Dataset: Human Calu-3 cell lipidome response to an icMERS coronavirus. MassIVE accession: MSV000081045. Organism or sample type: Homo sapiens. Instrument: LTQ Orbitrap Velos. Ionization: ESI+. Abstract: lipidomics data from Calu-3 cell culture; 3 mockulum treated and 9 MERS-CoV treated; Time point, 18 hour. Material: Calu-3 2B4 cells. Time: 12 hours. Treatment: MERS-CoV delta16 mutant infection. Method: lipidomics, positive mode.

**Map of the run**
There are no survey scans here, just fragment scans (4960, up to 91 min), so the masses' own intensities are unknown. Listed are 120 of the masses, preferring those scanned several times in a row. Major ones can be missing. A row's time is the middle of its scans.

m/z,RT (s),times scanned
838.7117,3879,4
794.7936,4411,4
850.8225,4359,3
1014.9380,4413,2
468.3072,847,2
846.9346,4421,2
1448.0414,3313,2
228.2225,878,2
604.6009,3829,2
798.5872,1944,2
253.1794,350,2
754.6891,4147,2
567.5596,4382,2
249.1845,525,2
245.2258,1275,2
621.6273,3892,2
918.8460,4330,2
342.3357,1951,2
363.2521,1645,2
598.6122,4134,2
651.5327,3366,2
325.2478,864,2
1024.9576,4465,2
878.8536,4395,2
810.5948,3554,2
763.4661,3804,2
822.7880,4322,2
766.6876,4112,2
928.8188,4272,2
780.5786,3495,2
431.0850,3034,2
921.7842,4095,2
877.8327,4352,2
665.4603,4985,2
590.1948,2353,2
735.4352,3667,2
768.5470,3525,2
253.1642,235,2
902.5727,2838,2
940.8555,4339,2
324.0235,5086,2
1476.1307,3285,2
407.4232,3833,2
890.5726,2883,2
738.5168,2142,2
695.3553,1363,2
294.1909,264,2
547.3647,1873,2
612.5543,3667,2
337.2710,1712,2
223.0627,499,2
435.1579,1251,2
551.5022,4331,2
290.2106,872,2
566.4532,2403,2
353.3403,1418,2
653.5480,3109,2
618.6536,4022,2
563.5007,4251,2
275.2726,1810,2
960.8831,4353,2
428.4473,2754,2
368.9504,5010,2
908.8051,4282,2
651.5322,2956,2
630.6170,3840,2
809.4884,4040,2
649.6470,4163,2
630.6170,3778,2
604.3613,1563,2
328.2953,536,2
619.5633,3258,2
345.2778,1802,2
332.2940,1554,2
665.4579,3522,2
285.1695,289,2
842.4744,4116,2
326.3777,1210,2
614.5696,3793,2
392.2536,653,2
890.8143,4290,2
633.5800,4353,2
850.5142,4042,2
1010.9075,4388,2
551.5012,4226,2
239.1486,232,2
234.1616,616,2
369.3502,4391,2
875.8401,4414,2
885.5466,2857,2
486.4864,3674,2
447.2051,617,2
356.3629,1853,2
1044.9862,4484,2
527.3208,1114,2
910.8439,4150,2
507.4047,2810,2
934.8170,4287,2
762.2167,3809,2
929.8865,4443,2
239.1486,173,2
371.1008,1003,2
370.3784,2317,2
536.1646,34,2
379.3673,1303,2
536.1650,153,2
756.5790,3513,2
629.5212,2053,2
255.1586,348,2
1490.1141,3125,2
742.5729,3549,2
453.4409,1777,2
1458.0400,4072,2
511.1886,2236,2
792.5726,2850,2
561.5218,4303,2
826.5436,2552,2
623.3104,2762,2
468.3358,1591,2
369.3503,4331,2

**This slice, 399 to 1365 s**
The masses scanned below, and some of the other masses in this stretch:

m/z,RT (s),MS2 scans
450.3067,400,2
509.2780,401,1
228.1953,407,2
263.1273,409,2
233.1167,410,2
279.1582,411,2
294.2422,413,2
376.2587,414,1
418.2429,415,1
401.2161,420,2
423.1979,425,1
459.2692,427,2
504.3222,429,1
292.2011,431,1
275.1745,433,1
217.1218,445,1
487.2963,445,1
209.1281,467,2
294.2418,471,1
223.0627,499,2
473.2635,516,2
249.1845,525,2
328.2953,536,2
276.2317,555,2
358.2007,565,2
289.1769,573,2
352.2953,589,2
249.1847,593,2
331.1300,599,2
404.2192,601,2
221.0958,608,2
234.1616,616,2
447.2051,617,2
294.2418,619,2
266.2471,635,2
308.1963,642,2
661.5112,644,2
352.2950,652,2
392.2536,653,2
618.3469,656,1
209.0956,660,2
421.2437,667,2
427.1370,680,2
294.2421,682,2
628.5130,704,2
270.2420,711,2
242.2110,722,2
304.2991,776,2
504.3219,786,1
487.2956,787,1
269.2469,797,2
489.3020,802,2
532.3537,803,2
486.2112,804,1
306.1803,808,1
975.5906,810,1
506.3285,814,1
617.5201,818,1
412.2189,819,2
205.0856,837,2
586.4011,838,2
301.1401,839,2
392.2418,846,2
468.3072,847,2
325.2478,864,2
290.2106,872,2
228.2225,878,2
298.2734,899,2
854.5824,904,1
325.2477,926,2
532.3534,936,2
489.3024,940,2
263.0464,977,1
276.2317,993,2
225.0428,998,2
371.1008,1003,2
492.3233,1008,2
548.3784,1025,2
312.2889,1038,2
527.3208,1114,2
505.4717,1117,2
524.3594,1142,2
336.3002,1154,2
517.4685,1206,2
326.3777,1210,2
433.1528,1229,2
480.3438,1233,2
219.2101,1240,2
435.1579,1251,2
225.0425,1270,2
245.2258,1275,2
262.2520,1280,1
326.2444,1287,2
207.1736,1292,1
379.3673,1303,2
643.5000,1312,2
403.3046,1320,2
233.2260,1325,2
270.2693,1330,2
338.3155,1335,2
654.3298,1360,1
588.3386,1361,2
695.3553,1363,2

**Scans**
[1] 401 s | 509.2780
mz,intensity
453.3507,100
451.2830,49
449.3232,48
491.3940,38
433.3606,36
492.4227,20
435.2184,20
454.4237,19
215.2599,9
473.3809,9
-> Ion formula probably C29H43NaO4P+. This ion alone may not settle the call.

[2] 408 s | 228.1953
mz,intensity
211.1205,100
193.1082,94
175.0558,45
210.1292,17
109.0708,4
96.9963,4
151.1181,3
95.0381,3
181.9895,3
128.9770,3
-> Composition C13H26NO2+; not identified further. This scan alone may not settle the call. Much of the strong signal is not assigned to this ion.

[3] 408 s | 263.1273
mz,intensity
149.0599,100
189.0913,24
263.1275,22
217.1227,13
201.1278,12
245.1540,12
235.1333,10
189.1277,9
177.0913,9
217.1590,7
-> Composition C15H19O4+; not identified further.
Peak formulas, by exact mass:
263.1275: C15H19O4+ (precursor)
235.1333: C14H19O3+
217.1227: C14H17O2+
201.1278: C14H17O+
189.1277: C13H17O+
189.0913: C12H13O2+
177.0913: C11H13O2+
149.0599: C9H9O2+

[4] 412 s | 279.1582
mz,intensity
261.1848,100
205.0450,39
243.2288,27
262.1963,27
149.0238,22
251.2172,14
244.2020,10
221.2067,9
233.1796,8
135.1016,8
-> Ion formula probably C16H23O4+. Much of the strong signal is not assigned to this ion.

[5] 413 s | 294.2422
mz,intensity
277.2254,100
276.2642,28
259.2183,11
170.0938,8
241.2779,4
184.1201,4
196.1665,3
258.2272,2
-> Composition C18H32NO2+; not identified further. This scan alone may not settle the call. Much of the strong signal is not assigned to this ion.

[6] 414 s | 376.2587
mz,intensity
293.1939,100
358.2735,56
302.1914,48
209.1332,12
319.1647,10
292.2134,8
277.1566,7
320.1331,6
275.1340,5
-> Composition C21H34N3O3+; not identified further. This scan alone may not settle the call.

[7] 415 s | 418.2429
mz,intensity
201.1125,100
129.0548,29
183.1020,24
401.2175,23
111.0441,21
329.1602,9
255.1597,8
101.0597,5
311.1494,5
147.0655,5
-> Tentative: (AA-BD)2 cylic (C20H32O8, [M+NH4]+), O=C1CCCCC(=O)OCCCCOC(=O)CCCCC(=O)OCCCCO1, or a close isomer.
Peak formulas, by exact mass:
401.2175: C20H33O8+
255.1597: C14H23O4+
201.1125: C10H17O4+
183.1020: C10H15O3+
147.0655: C6H11O4+
129.0548: C6H9O3+
111.0441: C6H7O2+
101.0597: C5H9O2+

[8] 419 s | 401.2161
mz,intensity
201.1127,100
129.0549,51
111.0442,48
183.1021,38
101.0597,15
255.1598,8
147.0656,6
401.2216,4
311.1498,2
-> Appears at about the same time as scan 7, and together they fit one molecule, C20H32O8, as [M+NH4]+ there and [M+H]+ here. The ion is then C20H33O8+.
Peak formulas, by exact mass:
401.2216: C20H33O8+ (precursor)
255.1598: C14H23O4+
201.1127: C10H17O4+
183.1021: C10H15O3+
147.0656: C6H11O4+
129.0549: C6H9O3+
111.0442: C6H7O2+
101.0597: C5H9O2+

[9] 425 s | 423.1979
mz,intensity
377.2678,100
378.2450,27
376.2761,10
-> Ion formula probably C20H32NaO8+. This ion alone may not settle the call. Much of the strong signal is not assigned to this ion.

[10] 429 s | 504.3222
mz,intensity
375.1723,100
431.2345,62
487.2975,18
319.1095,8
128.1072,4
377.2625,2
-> Ion formula probably C29H47NO4P+.
Peak formulas, by exact mass:
487.2975: C29H44O4P+
431.2345: C25H36O4P+
375.1723: C21H28O4P+
319.1095: C17H20O4P+
Structure candidates for C29H43O4P [M+NH4]+, most likely first:
CC(C)(C)c1cc2c(c(C(C)(C)C)c1)OP(=O)(O)Oc1c(cc(C(C)(C)C)cc1C(C)(C)C)C2, p=0.47
not listed, p=0.53

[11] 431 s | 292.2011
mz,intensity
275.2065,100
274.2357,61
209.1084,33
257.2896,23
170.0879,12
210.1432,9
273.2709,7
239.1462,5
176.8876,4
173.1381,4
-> Ion formula probably C16H26N3O2+. This scan alone may not settle the call. Much of the strong signal is not assigned to this ion.

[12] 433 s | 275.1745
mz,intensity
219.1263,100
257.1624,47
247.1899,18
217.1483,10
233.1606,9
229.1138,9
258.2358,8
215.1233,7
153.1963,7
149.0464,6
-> Ion formula probably C16H23N2O2+.
Peak formulas, by exact mass:
219.1263: C13H17NO2+•

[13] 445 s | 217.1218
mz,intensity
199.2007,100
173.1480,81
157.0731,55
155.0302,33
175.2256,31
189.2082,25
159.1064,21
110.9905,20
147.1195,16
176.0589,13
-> Ion formula probably C14H17O2+. This scan alone may not settle the call. Much of the strong signal is not assigned to this ion.

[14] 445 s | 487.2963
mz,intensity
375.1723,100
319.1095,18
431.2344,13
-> [M+H]+ of C29H43O4P; best candidate, uncertain: CC(C)(C)c1cc2c(c(C(C)(C)C)c1)OP(=O)(O)Oc1c(cc(C(C)(C)C)cc1C(C)(C)C)C2. Likely class: Organic phosphoric acids and derivatives.
Peak formulas, by exact mass:
431.2344: C25H36O4P+
375.1723: C21H28O4P+
319.1095: C17H20O4P+
Structure candidates for C29H43O4P [M+H]+, most likely first:
CC(C)(C)c1cc2c(c(C(C)(C)C)c1)OP(=O)(O)Oc1c(cc(C(C)(C)C)cc1C(C)(C)C)C2, p=0.54
CC(C)(C)c1ccc2c(C(C)(C)C)c1Cc1c(C(C)(C)C)ccc(c1C(C)(C)C)OP(=O)(O)O2, p=0.04
COP1(=O)Oc2c(cc(C(C)(C)C)cc2C(C)(C)C)-c2cc(C(C)(C)C)cc(C(C)(C)C)c2O1, p=0.04
CC(C)(C)c1cc2c(c(C(C)(C)C)c1)Cc1c(cc(C(C)(C)C)cc1C(C)(C)C)OP(=O)(O)O2, p=0.04
not listed, p=0.34

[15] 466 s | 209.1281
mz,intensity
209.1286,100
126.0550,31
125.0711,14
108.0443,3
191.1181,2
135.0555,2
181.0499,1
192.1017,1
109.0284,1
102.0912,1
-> Composition C11H17N2O2+; not identified further.
Peak formulas, by exact mass:
209.1286: C11H17N2O2+ (precursor)
191.1181: C11H15N2O+
135.0555: C7H7N2O+
126.0550: C6H8NO2+
125.0711: C6H9N2O+
108.0443: C6H6NO+

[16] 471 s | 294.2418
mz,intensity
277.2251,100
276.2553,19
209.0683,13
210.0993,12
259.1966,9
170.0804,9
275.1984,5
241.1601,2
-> Ion formula probably C18H32NO2+. This scan alone may not settle the call. Much of the strong signal is not assigned to this ion.

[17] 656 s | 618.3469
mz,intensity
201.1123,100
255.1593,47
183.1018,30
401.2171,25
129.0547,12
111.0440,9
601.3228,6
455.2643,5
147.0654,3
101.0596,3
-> [M+NH4]+ of C30H48O12: (AA-BD)3 cyclic, O=C1CCCCC(=O)OCCCCOC(=O)CCCCC(=O)OCCCCOC(=O)CCCCC(=O)OCCCCO1, or an isomer much like it. Likely class: Carboxylic acids and derivatives.
Peak formulas, by exact mass:
601.3228: C30H49O12+
455.2643: C24H39O8+
401.2171: C20H33O8+
255.1593: C14H23O4+
201.1123: C10H17O4+
183.1018: C10H15O3+
129.0547: C6H9O3+
111.0440: C6H7O2+
Structure candidates for C30H48O12 [M+NH4]+, most likely first:
(AA-BD)3 cyclic, O=C1CCCCC(=O)OCCCCOC(=O)CCCCC(=O)OCCCCOC(=O)CCCCC(=O)OCCCCO1, p=0.41
not listed, p=0.59

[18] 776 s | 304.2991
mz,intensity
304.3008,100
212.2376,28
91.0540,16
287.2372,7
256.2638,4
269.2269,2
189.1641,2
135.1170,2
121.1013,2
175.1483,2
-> [M]+ of C21H38N: Benzododecinium, CCCCCCCCCCCC[N+](C)(C)Cc1ccccc1, or an isomer much like it. Likely class: Benzene and substituted derivatives.
Peak formulas, by exact mass:
304.3008: C21H38N+ (precursor)
212.2376: C14H30N+
189.1641: C14H21+
175.1483: C13H19+
135.1170: C10H15+
121.1013: C9H13+
91.0540: C7H7+

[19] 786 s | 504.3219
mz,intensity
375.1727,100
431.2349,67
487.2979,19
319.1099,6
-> Ion formula probably C29H47NO4P+.
Peak formulas, by exact mass:
487.2979: C29H44O4P+
431.2349: C25H36O4P+
375.1727: C21H28O4P+
319.1099: C17H20O4P+
Structure candidates for C29H43O4P [M+NH4]+, most likely first:
CC(C)(C)c1cc2c(c(C(C)(C)C)c1)OP(=O)(O)Oc1c(cc(C(C)(C)C)cc1C(C)(C)C)C2, p=0.47
not listed, p=0.53

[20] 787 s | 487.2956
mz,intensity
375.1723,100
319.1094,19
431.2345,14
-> [M+H]+ of C29H43O4P; best candidate, uncertain: CC(C)(C)c1cc2c(c(C(C)(C)C)c1)OP(=O)(O)Oc1c(cc(C(C)(C)C)cc1C(C)(C)C)C2. Likely class: Organic phosphoric acids and derivatives.
Peak formulas, by exact mass:
431.2345: C25H36O4P+
375.1723: C21H28O4P+
319.1094: C17H20O4P+
Structure candidates for C29H43O4P [M+H]+, most likely first:
CC(C)(C)c1cc2c(c(C(C)(C)C)c1)OP(=O)(O)Oc1c(cc(C(C)(C)C)cc1C(C)(C)C)C2, p=0.54
CC(C)(C)c1ccc2c(C(C)(C)C)c1Cc1c(C(C)(C)C)ccc(c1C(C)(C)C)OP(=O)(O)O2, p=0.04
COP1(=O)Oc2c(cc(C(C)(C)C)cc2C(C)(C)C)-c2cc(C(C)(C)C)cc(C(C)(C)C)c2O1, p=0.04
CC(C)(C)c1cc2c(c(C(C)(C)C)c1)Cc1c(cc(C(C)(C)C)cc1C(C)(C)C)OP(=O)(O)O2, p=0.04
not listed, p=0.34

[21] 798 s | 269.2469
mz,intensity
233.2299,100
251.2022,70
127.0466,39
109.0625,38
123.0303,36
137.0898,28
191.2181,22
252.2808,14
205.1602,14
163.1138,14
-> Composition C17H33O2+; not identified further. This scan alone may not settle the call. Much of the strong signal is not assigned to this ion.

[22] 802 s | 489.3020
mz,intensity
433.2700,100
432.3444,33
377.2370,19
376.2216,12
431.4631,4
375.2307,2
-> Ion formula probably C29H44O4P+. What was isolated is the M+2 isotope of that ion.

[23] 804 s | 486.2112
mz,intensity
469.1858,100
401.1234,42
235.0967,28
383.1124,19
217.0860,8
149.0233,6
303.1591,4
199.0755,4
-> Likely formula C26H28O8 ([M+NH4]+, ion C26H32NO8+).
Peak formulas, by exact mass:
469.1858: C26H29O8+
401.1234: C21H21O8+
383.1124: C21H19O7+
303.1591: C18H23O4+
235.0967: C13H15O4+
217.0860: C13H13O3+
149.0233: C8H5O3+
Structure candidates for C26H28O8 [M+NH4]+, most likely first:
CC1(C)COC(=O)c2cccc(c2)C(=O)OCC(C)(C)COC(=O)c2cccc(c2)C(=O)OC1, p=0.17
CC1(C)COC(=O)c2ccc(cc2)C(=O)OCC(C)(C)COC(=O)c2ccc(cc2)C(=O)OC1, p=0.16
O=C1OCCCCCOC(=O)c2ccc(cc2)C(=O)OCCCCCOC(=O)c2ccc1cc2, p=0.15
CC1(C)COC(=O)c2ccccc2C(=O)OCC(C)(C)COC(=O)c2ccccc2C(=O)OC1, p=0.04
not listed, p=0.48

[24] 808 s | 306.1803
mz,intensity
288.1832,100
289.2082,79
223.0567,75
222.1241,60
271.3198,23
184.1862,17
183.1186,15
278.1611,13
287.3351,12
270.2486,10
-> Ion formula probably C16H24N3O3+. This scan alone may not settle the call. Much of the strong signal is not assigned to this ion.

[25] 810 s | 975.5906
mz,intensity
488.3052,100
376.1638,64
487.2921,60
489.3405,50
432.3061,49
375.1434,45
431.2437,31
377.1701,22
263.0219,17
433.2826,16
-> Ion formula probably C58H87O8P2+. What was isolated is the M+2 isotope of that ion.

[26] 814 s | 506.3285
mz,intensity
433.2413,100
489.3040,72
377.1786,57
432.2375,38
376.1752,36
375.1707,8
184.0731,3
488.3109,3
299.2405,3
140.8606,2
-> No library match. Candidate ion formulas, none certain: C29H48NO4S+, score 0.59; C23H49NNaO9+, score 0.11. Under C29H48NO4S+: assigned ions: 489.3040 C29H45O4S+, 433.2413 C25H37O4S+, 377.1786 C21H29O4S+. Neutral losses: NH3 to 489.3040.

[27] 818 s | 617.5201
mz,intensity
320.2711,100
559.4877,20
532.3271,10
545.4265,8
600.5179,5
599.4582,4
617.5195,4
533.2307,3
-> Ion formula probably C36H70N2NaO4+. This ion alone may not settle the call.
Peak formulas, by exact mass:
617.5195: C36H70N2NaO4+ (precursor)
320.2711: C21H36O2+•

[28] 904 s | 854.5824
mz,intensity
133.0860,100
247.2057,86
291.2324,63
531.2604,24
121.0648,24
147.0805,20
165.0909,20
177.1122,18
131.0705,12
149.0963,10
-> [M+NH4]+ of C43H80O15; a weak lead is CCCCCCCCCc1ccc(OCCOCCOCCOCCOCCOCCOCCOCCOCCOCCOCCOCCOCCOCCO)cc1 or something close to it. Likely class: Phenol ethers.
Peak formulas, by exact mass:
291.2324: C19H31O2+
247.2057: C17H27O+
177.1122: C8H17O4+
165.0909: C10H13O2+
149.0963: C10H13O+
147.0805: C10H11O+
133.0860: C6H13O3+
131.0705: C6H11O3+
121.0648: C8H9O+
Structure candidates for C43H80O15 [M+NH4]+, most likely first:
CCCCCCCCCc1ccc(OCCOCCOCCOCCOCCOCCOCCOCCOCCOCCOCCOCCOCCOCCO)cc1, p=0.23
CCC(C)CCC(CC)c1ccc(OCCOCCOCCOCCOCCOCCOCCOCCOCCOCCOCCOCCOCCOCCO)cc1, p=0.04
CCCCCCC(C)(C)c1ccc(OCCOCCOCCOCCOCCOCCOCCOCCOCCOCCOCCOCCOCCOCCO)cc1, p=0.03
not listed, p=0.70

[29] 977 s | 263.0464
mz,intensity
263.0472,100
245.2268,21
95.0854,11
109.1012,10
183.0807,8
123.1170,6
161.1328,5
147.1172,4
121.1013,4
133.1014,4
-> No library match. No confident formula. Neutral losses: HPO3 to 183.0807.

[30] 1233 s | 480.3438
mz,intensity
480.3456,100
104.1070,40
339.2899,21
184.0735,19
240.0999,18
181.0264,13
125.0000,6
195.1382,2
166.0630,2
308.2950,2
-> Likely formula C24H50NO6P ([M+H]+, ion C24H51NO6P+). Likely class: Glycerophospholipids.
Peak formulas, by exact mass:
480.3456: C24H51NO6P+ (precursor)
339.2899: C21H39O3+
308.2950: C20H38NO+
240.0999: C8H19NO5P+
195.1382: C12H19O2+
184.0735: C5H15NO4P+
181.0264: C5H10O5P+
166.0630: C5H13NO3P+
125.0000: C2H6O4P+
104.1070: C5H14NO+

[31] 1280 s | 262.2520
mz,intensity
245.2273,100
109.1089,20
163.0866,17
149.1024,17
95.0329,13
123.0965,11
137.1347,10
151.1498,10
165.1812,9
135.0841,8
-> Composition C18H32N+; not identified further.
Peak formulas, by exact mass:
245.2273: C18H29+

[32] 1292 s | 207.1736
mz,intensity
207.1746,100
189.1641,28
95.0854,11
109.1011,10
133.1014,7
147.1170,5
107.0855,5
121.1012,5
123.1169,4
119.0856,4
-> Likely formula C14H22O ([M+H]+, ion C14H23O+).
Peak formulas, by exact mass:
207.1746: C14H23O+ (precursor)
189.1641: C14H21+
147.1170: C11H15+
133.1014: C10H13+
123.1169: C9H15+
121.1012: C9H13+
119.0856: C9H11+
109.1011: C8H13+
107.0855: C8H11+
95.0854: C7H11+

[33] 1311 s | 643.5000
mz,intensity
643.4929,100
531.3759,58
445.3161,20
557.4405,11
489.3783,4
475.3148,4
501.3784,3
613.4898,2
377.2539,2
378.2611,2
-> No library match. Candidate ion formulas, none certain: C34H67N4O7+, score 0.08.

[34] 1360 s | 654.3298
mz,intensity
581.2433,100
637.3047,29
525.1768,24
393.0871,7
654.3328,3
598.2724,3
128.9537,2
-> Ion formula probably C33H54NO8P2+.
Peak formulas, by exact mass:
654.3328: C33H54NO8P2+ (precursor)
637.3047: C33H51O8P2+
581.2433: C29H43O8P2+
393.0871: C15H23O8P2+
Structure candidates for C33H50O8P2 [M+NH4]+, most likely first:
CC(C)(C)c1ccc(OP2(=O)OCC3(CO2)COP(=O)(Oc2ccc(C(C)(C)C)cc2C(C)(C)C)OC3)c(C(C)(C)C)c1, p=0.33
not listed, p=0.67

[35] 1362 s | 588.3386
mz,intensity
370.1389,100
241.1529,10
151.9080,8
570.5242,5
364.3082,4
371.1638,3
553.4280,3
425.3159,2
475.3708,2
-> Likely CC(C)(C)c1cc(Cn2c(=O)[nH]c(=O)n(Cc3cc(C(C)(C)C)c(O)c(C(C)(C)C)c3)c2=O)cc(C(C)(C)C)c1O (C33H47N3O5, [M+Na]+). Likely class: Benzene and substituted derivatives. This scan alone may not settle the call.
Peak formulas, by exact mass:
241.1529: C10H22N2NaO3+
Structure candidates for C33H47N3O5 [M+Na]+, most likely first:
CC(C)(C)c1cc(Cn2c(=O)[nH]c(=O)n(Cc3cc(C(C)(C)C)c(O)c(C(C)(C)C)c3)c2=O)cc(C(C)(C)C)c1O, p=0.71
not listed, p=0.29

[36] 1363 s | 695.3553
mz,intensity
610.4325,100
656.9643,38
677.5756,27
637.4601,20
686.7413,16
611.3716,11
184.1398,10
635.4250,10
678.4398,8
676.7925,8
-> Ion formula probably C35H57N2O8P2+. This ion alone may not settle the call. Much of the strong signal is not assigned to this ion.

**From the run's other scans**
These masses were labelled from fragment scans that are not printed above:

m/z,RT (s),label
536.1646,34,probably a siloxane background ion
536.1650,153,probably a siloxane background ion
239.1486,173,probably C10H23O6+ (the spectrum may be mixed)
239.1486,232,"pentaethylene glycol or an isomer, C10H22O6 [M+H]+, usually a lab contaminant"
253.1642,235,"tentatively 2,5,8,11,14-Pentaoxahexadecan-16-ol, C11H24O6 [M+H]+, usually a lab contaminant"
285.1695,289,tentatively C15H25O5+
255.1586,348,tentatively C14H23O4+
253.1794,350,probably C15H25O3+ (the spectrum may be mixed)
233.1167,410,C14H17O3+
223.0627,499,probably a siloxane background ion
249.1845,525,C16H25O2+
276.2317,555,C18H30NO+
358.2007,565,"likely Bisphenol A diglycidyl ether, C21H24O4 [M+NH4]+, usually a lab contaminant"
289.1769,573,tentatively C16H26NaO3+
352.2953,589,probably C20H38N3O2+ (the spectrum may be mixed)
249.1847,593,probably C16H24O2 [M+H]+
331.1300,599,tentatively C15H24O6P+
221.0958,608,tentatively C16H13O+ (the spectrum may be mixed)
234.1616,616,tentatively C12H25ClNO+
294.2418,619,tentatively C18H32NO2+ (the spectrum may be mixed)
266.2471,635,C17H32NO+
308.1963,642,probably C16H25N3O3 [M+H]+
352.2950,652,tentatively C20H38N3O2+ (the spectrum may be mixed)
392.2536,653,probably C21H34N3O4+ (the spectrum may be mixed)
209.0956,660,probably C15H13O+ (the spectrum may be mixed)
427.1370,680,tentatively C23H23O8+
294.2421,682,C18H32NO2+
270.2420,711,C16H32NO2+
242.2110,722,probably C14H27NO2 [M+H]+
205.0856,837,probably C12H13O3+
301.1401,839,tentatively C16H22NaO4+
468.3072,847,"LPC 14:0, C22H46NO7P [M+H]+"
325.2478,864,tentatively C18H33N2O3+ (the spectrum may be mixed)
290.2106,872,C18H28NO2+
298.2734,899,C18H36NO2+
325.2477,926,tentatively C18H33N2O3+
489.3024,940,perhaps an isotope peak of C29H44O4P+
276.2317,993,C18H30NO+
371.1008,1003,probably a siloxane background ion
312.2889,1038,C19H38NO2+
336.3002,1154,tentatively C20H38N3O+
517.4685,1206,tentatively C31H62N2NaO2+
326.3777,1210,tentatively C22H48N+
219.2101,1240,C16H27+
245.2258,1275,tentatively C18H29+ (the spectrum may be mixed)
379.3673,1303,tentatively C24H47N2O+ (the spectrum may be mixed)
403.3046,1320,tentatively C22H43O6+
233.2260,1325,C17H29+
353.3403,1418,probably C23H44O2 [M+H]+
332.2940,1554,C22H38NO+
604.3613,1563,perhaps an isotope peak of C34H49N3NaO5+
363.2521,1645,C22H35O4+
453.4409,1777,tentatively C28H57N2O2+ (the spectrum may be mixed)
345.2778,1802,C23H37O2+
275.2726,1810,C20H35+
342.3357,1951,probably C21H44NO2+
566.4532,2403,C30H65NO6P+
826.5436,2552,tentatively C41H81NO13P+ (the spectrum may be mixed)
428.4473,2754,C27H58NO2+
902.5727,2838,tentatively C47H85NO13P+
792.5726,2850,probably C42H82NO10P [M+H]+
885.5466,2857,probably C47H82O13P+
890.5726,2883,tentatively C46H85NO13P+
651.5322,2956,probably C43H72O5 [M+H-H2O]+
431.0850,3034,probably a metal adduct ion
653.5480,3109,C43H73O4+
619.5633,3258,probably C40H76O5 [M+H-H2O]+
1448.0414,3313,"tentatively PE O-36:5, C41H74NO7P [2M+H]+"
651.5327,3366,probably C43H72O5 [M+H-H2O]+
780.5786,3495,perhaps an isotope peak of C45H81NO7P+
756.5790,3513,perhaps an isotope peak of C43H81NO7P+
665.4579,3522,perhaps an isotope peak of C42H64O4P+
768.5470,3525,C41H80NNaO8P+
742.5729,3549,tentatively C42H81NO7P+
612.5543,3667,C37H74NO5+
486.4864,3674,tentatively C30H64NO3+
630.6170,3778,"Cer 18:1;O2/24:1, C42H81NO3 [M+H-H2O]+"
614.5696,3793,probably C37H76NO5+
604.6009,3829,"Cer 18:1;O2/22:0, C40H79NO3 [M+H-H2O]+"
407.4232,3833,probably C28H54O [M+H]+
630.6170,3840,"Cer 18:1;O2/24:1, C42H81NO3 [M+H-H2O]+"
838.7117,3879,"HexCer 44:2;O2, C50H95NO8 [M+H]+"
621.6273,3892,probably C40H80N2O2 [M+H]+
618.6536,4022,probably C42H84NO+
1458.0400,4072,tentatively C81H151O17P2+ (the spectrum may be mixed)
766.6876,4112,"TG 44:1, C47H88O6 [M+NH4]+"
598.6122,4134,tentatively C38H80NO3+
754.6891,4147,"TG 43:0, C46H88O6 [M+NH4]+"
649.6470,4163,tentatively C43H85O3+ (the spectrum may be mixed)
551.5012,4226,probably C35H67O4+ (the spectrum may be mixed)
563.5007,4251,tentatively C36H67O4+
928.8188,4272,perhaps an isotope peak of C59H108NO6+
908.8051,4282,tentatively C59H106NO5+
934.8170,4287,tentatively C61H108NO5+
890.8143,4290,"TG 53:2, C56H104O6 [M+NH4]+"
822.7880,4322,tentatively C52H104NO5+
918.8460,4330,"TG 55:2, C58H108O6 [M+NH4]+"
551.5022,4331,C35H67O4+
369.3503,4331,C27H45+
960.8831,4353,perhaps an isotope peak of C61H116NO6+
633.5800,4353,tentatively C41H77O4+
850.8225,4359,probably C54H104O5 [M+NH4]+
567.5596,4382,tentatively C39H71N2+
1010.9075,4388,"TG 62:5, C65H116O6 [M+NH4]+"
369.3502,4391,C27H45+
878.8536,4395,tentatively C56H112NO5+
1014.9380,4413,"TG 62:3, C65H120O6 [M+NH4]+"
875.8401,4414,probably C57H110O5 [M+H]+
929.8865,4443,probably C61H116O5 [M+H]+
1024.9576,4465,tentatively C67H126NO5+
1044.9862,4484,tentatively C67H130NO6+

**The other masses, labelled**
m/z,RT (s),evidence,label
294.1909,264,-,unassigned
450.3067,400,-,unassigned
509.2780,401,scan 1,tentatively C29H43NaO4P+
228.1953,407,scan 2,probably C13H26NO2+ (the spectrum may be mixed)
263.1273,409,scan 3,C15H19O4+
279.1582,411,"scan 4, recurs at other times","tentatively C16H23O4+ (the spectrum may be mixed) (perhaps background, or a peak's tail)"
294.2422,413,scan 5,probably C18H32NO2+ (the spectrum may be mixed)
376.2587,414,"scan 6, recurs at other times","probably C21H34N3O3+ (perhaps background, or a peak's tail)"
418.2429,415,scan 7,"tentatively (AA-BD)2 cylic or an isomer, C20H32O8 [M+NH4]+, usually a lab contaminant"
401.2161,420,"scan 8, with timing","probably [M+H]+ of the molecule that gives 418.2429 (tentatively (AA-BD)2 cylic or an isomer), usually a lab contaminant"
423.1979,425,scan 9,tentatively C20H32NaO8+ (the spectrum may be mixed)
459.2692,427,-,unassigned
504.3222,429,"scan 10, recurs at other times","tentatively C29H47NO4P+ (perhaps background, or a peak's tail)"
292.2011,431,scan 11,tentatively C16H26N3O2+ (the spectrum may be mixed)
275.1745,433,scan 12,tentatively C16H23N2O2+
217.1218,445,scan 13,tentatively C14H17O2+ (the spectrum may be mixed)
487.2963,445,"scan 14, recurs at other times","tentatively CC(C)(C)c1cc2c(c(C(C)(C)C)c1)OP(=O)(O)Oc1c(cc(C(C)(C)C)cc1C(C)(C)C)C2, C29H43O4P [M+H]+, usually a lab contaminant (perhaps background, or a peak's tail)"
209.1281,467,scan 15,C11H17N2O2+
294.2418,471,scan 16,tentatively C18H32NO2+ (the spectrum may be mixed)
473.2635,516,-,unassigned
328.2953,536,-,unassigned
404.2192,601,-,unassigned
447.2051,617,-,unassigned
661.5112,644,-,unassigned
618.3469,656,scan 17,"(AA-BD)3 cyclic or an isomer, C30H48O12 [M+NH4]+, usually a lab contaminant"
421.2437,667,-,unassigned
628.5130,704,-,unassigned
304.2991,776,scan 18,"Benzododecinium or an isomer, C21H38N [M]+, usually a lab contaminant"
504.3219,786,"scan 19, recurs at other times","tentatively C29H47NO4P+ (perhaps background, or a peak's tail)"
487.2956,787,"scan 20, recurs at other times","tentatively CC(C)(C)c1cc2c(c(C(C)(C)C)c1)OP(=O)(O)Oc1c(cc(C(C)(C)C)cc1C(C)(C)C)C2, C29H43O4P [M+H]+, usually a lab contaminant (perhaps background, or a peak's tail)"
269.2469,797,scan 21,probably C17H33O2+ (the spectrum may be mixed)
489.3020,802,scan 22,perhaps an isotope peak of C29H44O4P+
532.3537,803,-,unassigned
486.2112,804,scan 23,probably C26H28O8 [M+NH4]+
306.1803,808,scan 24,tentatively C16H24N3O3+ (the spectrum may be mixed)
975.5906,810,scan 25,perhaps an isotope peak of C58H87O8P2+
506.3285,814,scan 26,unassigned
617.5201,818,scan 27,tentatively C36H70N2NaO4+
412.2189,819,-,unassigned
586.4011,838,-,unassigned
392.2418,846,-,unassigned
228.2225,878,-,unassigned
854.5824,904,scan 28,"tentatively CCCCCCCCCc1ccc(OCCOCCOCCOCCOCCOCCOCCOCCOCCOCCOCCOCCOCCOCCO)cc1 or an isomer, C43H80O15 [M+NH4]+, usually a lab contaminant"
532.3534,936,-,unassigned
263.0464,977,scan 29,unassigned
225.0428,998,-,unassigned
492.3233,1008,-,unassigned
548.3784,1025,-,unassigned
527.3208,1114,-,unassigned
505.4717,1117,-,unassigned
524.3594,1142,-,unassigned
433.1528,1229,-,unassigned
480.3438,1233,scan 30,probably C24H50NO6P [M+H]+
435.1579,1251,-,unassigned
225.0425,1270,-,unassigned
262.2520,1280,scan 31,C18H32N+
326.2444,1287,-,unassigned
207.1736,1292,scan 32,probably C14H22O [M+H]+
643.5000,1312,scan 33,unassigned
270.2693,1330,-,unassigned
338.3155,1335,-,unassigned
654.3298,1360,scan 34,tentatively C33H54NO8P2+
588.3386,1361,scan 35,"likely CC(C)(C)c1cc(Cn2c(=O)[nH]c(=O)n(Cc3cc(C(C)(C)C)c(O)c(C(C)(C)C)c3)c2=O)cc(C(C)(C)C)c1O, C33H47N3O5 [M+Na]+, usually a lab contaminant"
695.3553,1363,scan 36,tentatively C35H57N2O8P2+ (the spectrum may be mixed)
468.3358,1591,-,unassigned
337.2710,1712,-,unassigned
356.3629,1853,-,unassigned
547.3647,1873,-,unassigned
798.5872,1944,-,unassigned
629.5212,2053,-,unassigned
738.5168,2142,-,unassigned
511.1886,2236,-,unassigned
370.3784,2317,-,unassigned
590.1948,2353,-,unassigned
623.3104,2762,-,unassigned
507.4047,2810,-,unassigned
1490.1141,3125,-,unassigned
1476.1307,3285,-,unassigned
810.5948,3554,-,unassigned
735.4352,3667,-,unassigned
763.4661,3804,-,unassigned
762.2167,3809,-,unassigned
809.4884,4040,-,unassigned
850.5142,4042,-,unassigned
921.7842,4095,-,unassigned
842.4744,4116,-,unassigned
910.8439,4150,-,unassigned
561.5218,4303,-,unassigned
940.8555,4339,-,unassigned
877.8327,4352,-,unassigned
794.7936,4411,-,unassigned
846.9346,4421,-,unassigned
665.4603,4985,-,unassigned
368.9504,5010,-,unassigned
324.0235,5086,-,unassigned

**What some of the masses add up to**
- At 415 s, 2 masses probably come from one molecule, tentatively (AA-BD)2 cylic or an isomer (C20H32O8), usually a lab contaminant: 418.2429 [M+NH4]+ and 401.2161 [M+H]+.